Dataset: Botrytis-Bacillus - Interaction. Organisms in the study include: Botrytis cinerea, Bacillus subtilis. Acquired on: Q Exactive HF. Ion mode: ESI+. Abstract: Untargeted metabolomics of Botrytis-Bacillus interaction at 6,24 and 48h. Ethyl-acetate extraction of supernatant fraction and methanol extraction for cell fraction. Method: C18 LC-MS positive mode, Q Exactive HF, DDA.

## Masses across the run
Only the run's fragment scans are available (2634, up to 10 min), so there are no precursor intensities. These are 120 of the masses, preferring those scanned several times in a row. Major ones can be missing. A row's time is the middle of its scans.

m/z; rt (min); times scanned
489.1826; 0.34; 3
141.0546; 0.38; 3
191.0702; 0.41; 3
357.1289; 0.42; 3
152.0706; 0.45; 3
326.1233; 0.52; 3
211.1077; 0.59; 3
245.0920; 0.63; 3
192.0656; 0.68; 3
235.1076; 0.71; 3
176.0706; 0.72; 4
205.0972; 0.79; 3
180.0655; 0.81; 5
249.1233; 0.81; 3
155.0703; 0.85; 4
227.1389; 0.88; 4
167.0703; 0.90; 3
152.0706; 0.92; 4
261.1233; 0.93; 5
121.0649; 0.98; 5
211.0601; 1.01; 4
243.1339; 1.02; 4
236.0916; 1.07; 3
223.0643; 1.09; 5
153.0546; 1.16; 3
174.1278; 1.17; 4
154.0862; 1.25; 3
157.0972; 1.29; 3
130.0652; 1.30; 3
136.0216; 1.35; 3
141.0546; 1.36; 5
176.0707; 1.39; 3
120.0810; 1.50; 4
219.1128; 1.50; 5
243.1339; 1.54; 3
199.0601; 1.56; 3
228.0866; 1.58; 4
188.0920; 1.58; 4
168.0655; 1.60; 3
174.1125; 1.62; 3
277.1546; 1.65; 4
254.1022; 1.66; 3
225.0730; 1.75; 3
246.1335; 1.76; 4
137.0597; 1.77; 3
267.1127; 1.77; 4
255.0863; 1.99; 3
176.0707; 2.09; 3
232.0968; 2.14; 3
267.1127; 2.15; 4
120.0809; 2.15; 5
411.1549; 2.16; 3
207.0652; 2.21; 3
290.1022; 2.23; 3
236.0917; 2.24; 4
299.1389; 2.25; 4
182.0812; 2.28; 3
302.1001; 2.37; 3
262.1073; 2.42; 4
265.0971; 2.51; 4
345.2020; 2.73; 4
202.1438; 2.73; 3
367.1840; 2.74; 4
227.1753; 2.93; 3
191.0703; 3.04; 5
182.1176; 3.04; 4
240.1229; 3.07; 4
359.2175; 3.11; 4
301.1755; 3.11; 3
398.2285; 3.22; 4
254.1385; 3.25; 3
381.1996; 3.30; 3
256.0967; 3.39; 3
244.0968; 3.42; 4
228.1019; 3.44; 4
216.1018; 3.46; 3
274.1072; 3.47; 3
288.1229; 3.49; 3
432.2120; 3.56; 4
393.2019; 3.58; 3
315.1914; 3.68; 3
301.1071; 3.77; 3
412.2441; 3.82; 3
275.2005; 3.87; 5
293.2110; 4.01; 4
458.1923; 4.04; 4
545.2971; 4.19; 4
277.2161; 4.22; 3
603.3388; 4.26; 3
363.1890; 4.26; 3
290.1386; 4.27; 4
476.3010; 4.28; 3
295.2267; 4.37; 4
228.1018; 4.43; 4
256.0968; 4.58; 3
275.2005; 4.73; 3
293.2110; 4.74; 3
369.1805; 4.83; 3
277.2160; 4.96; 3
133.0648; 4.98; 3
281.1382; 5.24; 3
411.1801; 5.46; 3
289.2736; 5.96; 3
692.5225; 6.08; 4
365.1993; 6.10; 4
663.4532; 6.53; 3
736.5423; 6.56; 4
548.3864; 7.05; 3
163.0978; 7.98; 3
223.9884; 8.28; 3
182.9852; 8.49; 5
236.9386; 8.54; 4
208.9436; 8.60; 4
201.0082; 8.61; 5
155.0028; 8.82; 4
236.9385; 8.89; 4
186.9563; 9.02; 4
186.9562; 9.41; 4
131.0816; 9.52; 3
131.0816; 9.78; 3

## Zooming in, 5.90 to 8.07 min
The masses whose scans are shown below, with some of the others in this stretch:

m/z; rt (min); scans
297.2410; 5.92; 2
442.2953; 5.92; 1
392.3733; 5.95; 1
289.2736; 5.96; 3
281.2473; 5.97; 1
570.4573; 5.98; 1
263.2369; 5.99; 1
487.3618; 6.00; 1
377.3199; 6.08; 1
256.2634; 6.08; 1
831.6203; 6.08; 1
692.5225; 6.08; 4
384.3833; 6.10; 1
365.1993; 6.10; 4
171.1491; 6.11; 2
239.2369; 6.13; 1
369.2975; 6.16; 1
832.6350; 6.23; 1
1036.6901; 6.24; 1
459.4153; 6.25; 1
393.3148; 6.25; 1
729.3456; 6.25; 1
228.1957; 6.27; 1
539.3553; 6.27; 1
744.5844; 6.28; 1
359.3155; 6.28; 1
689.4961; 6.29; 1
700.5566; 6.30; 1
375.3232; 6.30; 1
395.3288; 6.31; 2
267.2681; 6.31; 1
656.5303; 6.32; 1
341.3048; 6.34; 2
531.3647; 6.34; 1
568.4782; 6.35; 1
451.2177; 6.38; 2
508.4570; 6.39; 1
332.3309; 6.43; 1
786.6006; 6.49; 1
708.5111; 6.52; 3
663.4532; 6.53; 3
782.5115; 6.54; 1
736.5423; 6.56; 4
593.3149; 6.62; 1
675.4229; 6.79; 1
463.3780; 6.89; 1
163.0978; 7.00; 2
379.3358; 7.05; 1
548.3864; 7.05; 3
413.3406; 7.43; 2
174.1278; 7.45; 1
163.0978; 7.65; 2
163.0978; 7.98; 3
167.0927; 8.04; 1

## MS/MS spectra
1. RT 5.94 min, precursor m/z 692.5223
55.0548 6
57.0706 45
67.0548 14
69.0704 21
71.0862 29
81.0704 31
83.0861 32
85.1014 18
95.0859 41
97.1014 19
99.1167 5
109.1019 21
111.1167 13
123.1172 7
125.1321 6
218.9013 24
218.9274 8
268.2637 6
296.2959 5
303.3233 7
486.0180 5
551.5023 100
PE 32:0, C37H74NO8P, [M+H]+; phosphatidylethanolamine by its class-specific fragments.
Fragment ions:
55.0548: C4H7+
57.0706: C4H9+
67.0548: C5H7+
69.0704: C5H9+
71.0862: C5H11+
81.0704: C6H9+
83.0861: C6H11+
85.1014: C6H13+
95.0859: C7H11+
97.1014: C7H13+
99.1167: C7H15+
109.1019: C8H13+
111.1167: C8H15+
123.1172: C9H15+
125.1321: C9H17+
268.2637: C17H34NO+
296.2959: C19H38NO+

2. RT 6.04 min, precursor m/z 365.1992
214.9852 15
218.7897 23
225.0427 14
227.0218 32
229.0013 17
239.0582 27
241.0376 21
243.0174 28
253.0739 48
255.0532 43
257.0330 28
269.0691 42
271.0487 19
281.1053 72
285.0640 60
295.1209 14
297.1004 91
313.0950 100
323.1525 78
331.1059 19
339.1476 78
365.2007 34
Likely iron adduct ion: FeC16H37O5+.

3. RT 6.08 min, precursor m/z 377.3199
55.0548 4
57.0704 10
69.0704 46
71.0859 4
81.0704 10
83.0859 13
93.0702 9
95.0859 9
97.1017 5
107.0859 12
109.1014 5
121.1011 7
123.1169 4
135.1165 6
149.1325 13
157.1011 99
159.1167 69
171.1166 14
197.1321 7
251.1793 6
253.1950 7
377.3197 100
Ion formula C28H41+; adduct and structure open.
Fragment ions:
55.0548: C4H7+
57.0704: C4H9+
69.0704: C5H9+
71.0859: C5H11+
81.0704: C6H9+
83.0859: C6H11+
93.0702: C7H9+
95.0859: C7H11+
97.1017: C7H13+
107.0859: C8H11+
109.1014: C8H13+
121.1011: C9H13+
135.1165: C10H15+
149.1325: C11H17+
157.1011: C12H13+
159.1167: C12H15+
171.1166: C13H15+
197.1321: C15H17+
251.1793: C19H23+
253.1950: C19H25+
377.3197: C28H41+ precursor
Chance of each structure for C28H44O2 [M+H-2H2O]+:
CC1=C(C=CC2=CCCC3(C)C2CCC3C(C)C=CC(C)C(C)C)CC(O)CC1O, p=6%
CC(C)C(C)C=CC(C)C1CCC2C3=C(CCC21C)C1(C)CCC(O)CC1(O)C=C3 (in silico), p=5%
none of these, p=89%

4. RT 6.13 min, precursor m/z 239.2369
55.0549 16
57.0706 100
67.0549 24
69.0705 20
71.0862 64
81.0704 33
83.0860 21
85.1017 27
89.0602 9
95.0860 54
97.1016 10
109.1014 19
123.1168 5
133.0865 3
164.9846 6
Ion formula C16H31O+; adduct and structure open. Likely class: Fatty Acyls.
Fragment ions:
55.0549: C4H7+
57.0706: C4H9+
67.0549: C5H7+
69.0705: C5H9+
71.0862: C5H11+
81.0704: C6H9+
83.0860: C6H11+
85.1017: C6H13+
95.0860: C7H11+
97.1016: C7H13+
109.1014: C8H13+
123.1168: C9H15+

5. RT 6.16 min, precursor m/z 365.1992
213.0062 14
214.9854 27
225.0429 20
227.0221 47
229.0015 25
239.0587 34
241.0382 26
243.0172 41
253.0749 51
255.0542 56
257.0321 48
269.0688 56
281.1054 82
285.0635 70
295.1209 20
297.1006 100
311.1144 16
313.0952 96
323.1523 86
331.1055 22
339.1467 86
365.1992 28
Likely iron adduct ion: FeC16H37O5+.

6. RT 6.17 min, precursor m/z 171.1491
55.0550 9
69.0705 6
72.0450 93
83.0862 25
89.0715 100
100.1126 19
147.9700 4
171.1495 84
Ion C9H19N2O+, likely [M+H]+ of C9H18N2O; structure open.
Fragment ions:
55.0550: C4H7+
69.0705: C5H9+
72.0450: C3H6NO+ (loss of C6H13N)
83.0862: C6H11+ (loss of C3H8N2O)
89.0715: C3H9N2O+ (loss of C6H10)
100.1126: C6H14N+ (loss of C3H5NO)
171.1495: C9H19N2O+ precursor
Chance of each structure for C9H18N2O [M+H]+:
3-Cyclohexyl-1,1-dimethylurea, CN(C)C(=O)NC1CCCCC1, p=28%
none of these, p=72%

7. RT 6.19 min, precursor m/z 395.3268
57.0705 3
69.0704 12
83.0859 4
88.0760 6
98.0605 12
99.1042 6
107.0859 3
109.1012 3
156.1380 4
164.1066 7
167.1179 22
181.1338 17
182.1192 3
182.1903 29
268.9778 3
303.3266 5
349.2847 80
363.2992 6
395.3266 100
Best ion formula, uncertain: C23H43N2O3+.
Fragment ions:
57.0705: C4H9+
69.0704: C5H9+
83.0859: C6H11+
88.0760: C4H10NO+
98.0605: C5H8NO+
107.0859: C8H11+
109.1012: C8H13+
156.1380: C9H18NO+
164.1066: C10H14NO+
167.1179: C9H15N2O+
181.1338: C10H17N2O+
182.1903: C12H24N+
395.3266: C23H43N2O3+ precursor

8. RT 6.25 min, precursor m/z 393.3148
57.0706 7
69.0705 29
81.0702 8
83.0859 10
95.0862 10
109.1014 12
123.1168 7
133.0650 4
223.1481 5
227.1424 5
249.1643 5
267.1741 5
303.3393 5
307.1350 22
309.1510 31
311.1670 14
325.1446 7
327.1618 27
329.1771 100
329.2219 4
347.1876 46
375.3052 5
Ion formula C28H41O+; adduct and structure open. A better scan would help confirm this. Some main peaks are unassigned, so the spectrum may be mixed.

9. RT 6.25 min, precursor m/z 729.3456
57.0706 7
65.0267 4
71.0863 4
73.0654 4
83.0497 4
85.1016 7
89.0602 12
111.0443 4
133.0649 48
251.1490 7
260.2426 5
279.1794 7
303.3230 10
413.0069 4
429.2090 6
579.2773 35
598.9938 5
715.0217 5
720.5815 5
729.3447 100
By mass alone: 133.0649 C9H9O+, 111.0443 C6H7O2+, 89.0602 C4H9O2+, 85.1016 C6H13+, 83.0497 C5H7O+, 73.0654 C4H9O+. Often a marker: 89.0602 (polyethylene glycol unit); isomers are possible.

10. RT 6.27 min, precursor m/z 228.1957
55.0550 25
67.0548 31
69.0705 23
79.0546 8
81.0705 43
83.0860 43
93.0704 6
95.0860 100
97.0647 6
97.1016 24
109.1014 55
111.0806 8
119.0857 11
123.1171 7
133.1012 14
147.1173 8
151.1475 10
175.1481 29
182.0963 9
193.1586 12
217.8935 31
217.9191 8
Ion formula C13H26NO2+; adduct and structure open. Likely class: Fatty Acyls.
Fragment ions:
55.0550: C4H7+
67.0548: C5H7+
69.0705: C5H9+
79.0546: C6H7+
81.0705: C6H9+
83.0860: C6H11+
93.0704: C7H9+
95.0860: C7H11+
97.0647: C6H9O+
97.1016: C7H13+
109.1014: C8H13+
111.0806: C7H11O+
119.0857: C9H11+
123.1171: C9H15+
133.1012: C10H13+
147.1173: C11H15+
175.1481: C13H19+ (loss of 2 H2O + NH3)
193.1586: C13H21O+ (loss of H2O + NH3)

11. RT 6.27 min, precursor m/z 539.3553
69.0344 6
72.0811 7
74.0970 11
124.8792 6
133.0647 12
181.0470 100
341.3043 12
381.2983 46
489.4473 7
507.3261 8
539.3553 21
Ion formula C28H52NaO8+; adduct and structure open.
Fragment ions:
69.0344: C4H5O+
133.0647: C9H9O+
181.0470: C7H10NaO4+
381.2983: C21H42NaO4+
539.3553: C28H52NaO8+ precursor

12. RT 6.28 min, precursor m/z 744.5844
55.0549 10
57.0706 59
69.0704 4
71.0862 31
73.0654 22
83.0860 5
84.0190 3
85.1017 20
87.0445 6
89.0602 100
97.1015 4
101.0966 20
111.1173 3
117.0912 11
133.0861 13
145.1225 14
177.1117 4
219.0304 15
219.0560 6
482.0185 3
Ion C38H82NO12+, likely [M+NH4]+ of C38H78O12; structure open. Likely class: Organooxygen compounds.
Fragment ions:
55.0549: C4H7+
57.0706: C4H9+
71.0862: C5H11+
73.0654: C4H9O+
83.0860: C6H11+
85.1017: C6H13+
87.0445: C4H7O2+
89.0602: C4H9O2+
101.0966: C6H13O+
117.0912: C6H13O2+
133.0861: C6H13O3+
145.1225: C8H17O2+
Chance of each structure for C38H78O12 [M+NH4]+:
CCCCCCCCCCCCOCCOCCOCCOCCOCCOCCOCCOCCOCCOCCOCCOCCCC, p=48%
CCCCCCCCCCCCCCCCOCCOCCOCCOCCOCCOCCOCCOCCOCCOCCOCCO, p=14%
none of these, p=38%

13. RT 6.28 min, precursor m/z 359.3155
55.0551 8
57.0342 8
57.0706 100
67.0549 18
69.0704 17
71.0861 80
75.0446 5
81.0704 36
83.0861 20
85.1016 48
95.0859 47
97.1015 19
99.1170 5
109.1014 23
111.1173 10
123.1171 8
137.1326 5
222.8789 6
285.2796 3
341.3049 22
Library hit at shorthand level: MG 18:0 | C21H42O4 | [M+H]+. Belongs to monoacylglycerol.
Fragment ions:
55.0551: C4H7+
57.0342: C3H5O+
57.0706: C4H9+
67.0549: C5H7+
69.0704: C5H9+
71.0861: C5H11+
75.0446: C3H7O2+
81.0704: C6H9+
83.0861: C6H11+
85.1016: C6H13+
95.0859: C7H11+
97.1015: C7H13+
99.1170: C7H15+
109.1014: C8H13+
111.1173: C8H15+
123.1171: C9H15+
137.1326: C10H17+
341.3049: C21H41O3+ (loss of H2O)

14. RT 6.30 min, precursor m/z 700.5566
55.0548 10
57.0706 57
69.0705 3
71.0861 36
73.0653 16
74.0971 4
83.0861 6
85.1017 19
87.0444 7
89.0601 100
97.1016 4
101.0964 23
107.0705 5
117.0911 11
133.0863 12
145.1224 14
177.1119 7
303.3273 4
Ion C36H78NO11+, likely [M+NH4]+ of C36H74O11; structure open. Likely class: Organooxygen compounds.
Fragment ions:
55.0548: C4H7+
57.0706: C4H9+
71.0861: C5H11+
73.0653: C4H9O+
83.0861: C6H11+
85.1017: C6H13+
87.0444: C4H7O2+
89.0601: C4H9O2+
101.0964: C6H13O+
107.0705: C4H11O3+
117.0911: C6H13O2+
133.0863: C6H13O3+
145.1224: C8H17O2+
177.1119: C8H17O4+
Chance of each structure for C36H74O11 [M+NH4]+:
CCCCCCCCCCCCCCCCOCCOCCOCCOCCOCCOCCOCCOCCOCCOCCO, p=51%
none of these, p=49%

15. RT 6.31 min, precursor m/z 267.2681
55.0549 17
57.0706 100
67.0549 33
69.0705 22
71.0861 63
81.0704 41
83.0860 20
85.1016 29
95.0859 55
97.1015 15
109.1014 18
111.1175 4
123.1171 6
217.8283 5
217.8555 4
Ion formula C18H35O+; adduct and structure open. Likely class: Fatty Acyls.
Fragment ions:
55.0549: C4H7+
57.0706: C4H9+
67.0549: C5H7+
69.0705: C5H9+
71.0861: C5H11+
81.0704: C6H9+
83.0860: C6H11+
85.1016: C6H13+
95.0859: C7H11+
97.1015: C7H13+
109.1014: C8H13+
123.1171: C9H15+

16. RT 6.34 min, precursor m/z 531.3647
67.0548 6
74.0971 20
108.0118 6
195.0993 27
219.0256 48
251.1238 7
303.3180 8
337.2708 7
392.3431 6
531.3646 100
By mass alone: 74.0971 C4H12N+, 67.0548 C5H7+.

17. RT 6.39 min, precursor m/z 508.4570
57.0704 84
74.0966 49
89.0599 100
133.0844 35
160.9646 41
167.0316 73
Ion formula C28H62NO6+; adduct and structure open. Likely class: Organooxygen compounds.
Fragment ions:
57.0704: C4H9+

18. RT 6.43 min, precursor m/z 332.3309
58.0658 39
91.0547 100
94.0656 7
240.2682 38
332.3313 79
[M]+ of C23H42N: Benzyl-dimethyl-tetradecylammonium, CCCCCCCCCCCCCC[N+](C)(C)Cc1ccccc1, or an isomer much like it. Likely class: Benzene and substituted derivatives.
Fragment ions:
58.0658: C3H8N+
91.0547: C7H7+
94.0656: C6H8N+
240.2682: C16H34N+ (loss of C7H8)
332.3313: C23H42N+ precursor

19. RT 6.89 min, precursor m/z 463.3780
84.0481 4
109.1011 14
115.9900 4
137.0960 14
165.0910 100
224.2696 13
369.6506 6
Ion formula C29H51O4+; adduct and structure open. Likely class: Prenol lipids.
Fragment ions:
109.1011: C8H13+
137.0960: C9H13O+
165.0910: C10H13O2+

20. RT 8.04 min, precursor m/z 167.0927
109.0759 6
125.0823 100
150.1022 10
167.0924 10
Ion C7H11N4O+, likely [M+H]+ of C7H10N4O; structure open. Likely class: Organonitrogen compounds.
Fragment ions:
109.0759: C6H9N2+ (loss of CH2N2O)
125.0823: C5H9N4+ (loss of C2H2O)
167.0924: C7H11N4O+ precursor
Chance of each structure for C7H10N4O [M+H]+:
CC(=O)Nc1nc(C)nc(C)n1 (in silico), p=6%
CC(=O)Nc1nnc(C)c(C)n1 (in silico), p=5%
N-[6-(methylamino)pyrimidin-4-yl]acetamide, CNc1cc(NC(C)=O)ncn1, p=4%
none of these, p=85%

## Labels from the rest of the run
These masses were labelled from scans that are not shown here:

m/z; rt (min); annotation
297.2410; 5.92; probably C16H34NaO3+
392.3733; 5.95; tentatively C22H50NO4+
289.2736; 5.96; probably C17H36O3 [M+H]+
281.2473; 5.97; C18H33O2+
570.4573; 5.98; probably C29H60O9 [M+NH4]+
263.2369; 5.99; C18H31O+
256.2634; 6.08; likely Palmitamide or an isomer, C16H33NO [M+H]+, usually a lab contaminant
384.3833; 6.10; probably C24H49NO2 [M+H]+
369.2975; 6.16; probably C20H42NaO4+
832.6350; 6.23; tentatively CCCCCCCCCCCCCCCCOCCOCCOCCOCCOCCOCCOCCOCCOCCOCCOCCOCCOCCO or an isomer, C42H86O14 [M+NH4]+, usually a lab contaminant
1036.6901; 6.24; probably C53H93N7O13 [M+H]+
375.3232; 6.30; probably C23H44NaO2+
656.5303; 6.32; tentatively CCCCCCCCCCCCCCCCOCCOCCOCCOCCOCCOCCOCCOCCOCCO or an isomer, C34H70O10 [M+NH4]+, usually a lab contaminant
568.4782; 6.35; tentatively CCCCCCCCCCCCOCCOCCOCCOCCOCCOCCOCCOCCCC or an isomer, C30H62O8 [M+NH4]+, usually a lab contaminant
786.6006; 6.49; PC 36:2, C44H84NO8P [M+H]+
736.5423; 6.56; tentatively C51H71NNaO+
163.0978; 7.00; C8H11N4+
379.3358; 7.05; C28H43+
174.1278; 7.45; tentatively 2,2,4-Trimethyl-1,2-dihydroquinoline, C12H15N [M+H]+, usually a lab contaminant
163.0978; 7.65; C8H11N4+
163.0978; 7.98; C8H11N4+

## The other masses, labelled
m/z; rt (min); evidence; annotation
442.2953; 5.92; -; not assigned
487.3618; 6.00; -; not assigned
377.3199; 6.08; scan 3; C28H41+
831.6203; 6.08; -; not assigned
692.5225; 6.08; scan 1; PE 32:0, C37H74NO8P [M+H]+
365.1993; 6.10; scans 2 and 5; probably an iron adduct ion
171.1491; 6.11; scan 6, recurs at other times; probably C9H18N2O [M+H]+ (perhaps background, or a peak's tail)
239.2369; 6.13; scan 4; C16H31O+
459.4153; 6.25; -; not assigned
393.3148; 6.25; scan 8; probably C28H41O+ (the spectrum may be mixed)
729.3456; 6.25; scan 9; not assigned
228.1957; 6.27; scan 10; C13H26NO2+
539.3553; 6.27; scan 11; C28H52NaO8+
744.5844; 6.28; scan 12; probably C38H78O12 [M+NH4]+, in a PEG-type series, so probably a contaminant
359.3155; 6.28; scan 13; putatively MG 18:0, C21H42O4 [M+H]+
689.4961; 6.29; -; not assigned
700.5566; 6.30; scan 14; probably C36H74O11 [M+NH4]+, in a PEG-type series, so probably a contaminant
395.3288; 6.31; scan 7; tentatively C23H43N2O3+
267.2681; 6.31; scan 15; C18H35O+
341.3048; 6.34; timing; probably [M+H-H2O]+ of the molecule that gives 359.3155 (putatively MG 18:0)
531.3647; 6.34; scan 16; not assigned
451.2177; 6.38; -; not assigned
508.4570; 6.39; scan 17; C28H62NO6+
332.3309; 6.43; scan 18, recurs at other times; Benzyl-dimethyl-tetradecylammonium or an isomer, C23H42N [M]+, usually a lab contaminant (perhaps background, or a peak's tail)
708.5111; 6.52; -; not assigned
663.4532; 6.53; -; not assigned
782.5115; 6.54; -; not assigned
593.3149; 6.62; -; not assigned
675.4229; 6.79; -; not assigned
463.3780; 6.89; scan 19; C29H51O4+
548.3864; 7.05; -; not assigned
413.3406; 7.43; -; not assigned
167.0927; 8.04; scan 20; probably C7H10N4O [M+H]+

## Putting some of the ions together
- At 6.28 min, 2 masses probably come from one molecule, putatively MG 18:0 (C21H42O4): 359.3155 [M+H]+ and 341.3048 [M+H-H2O]+.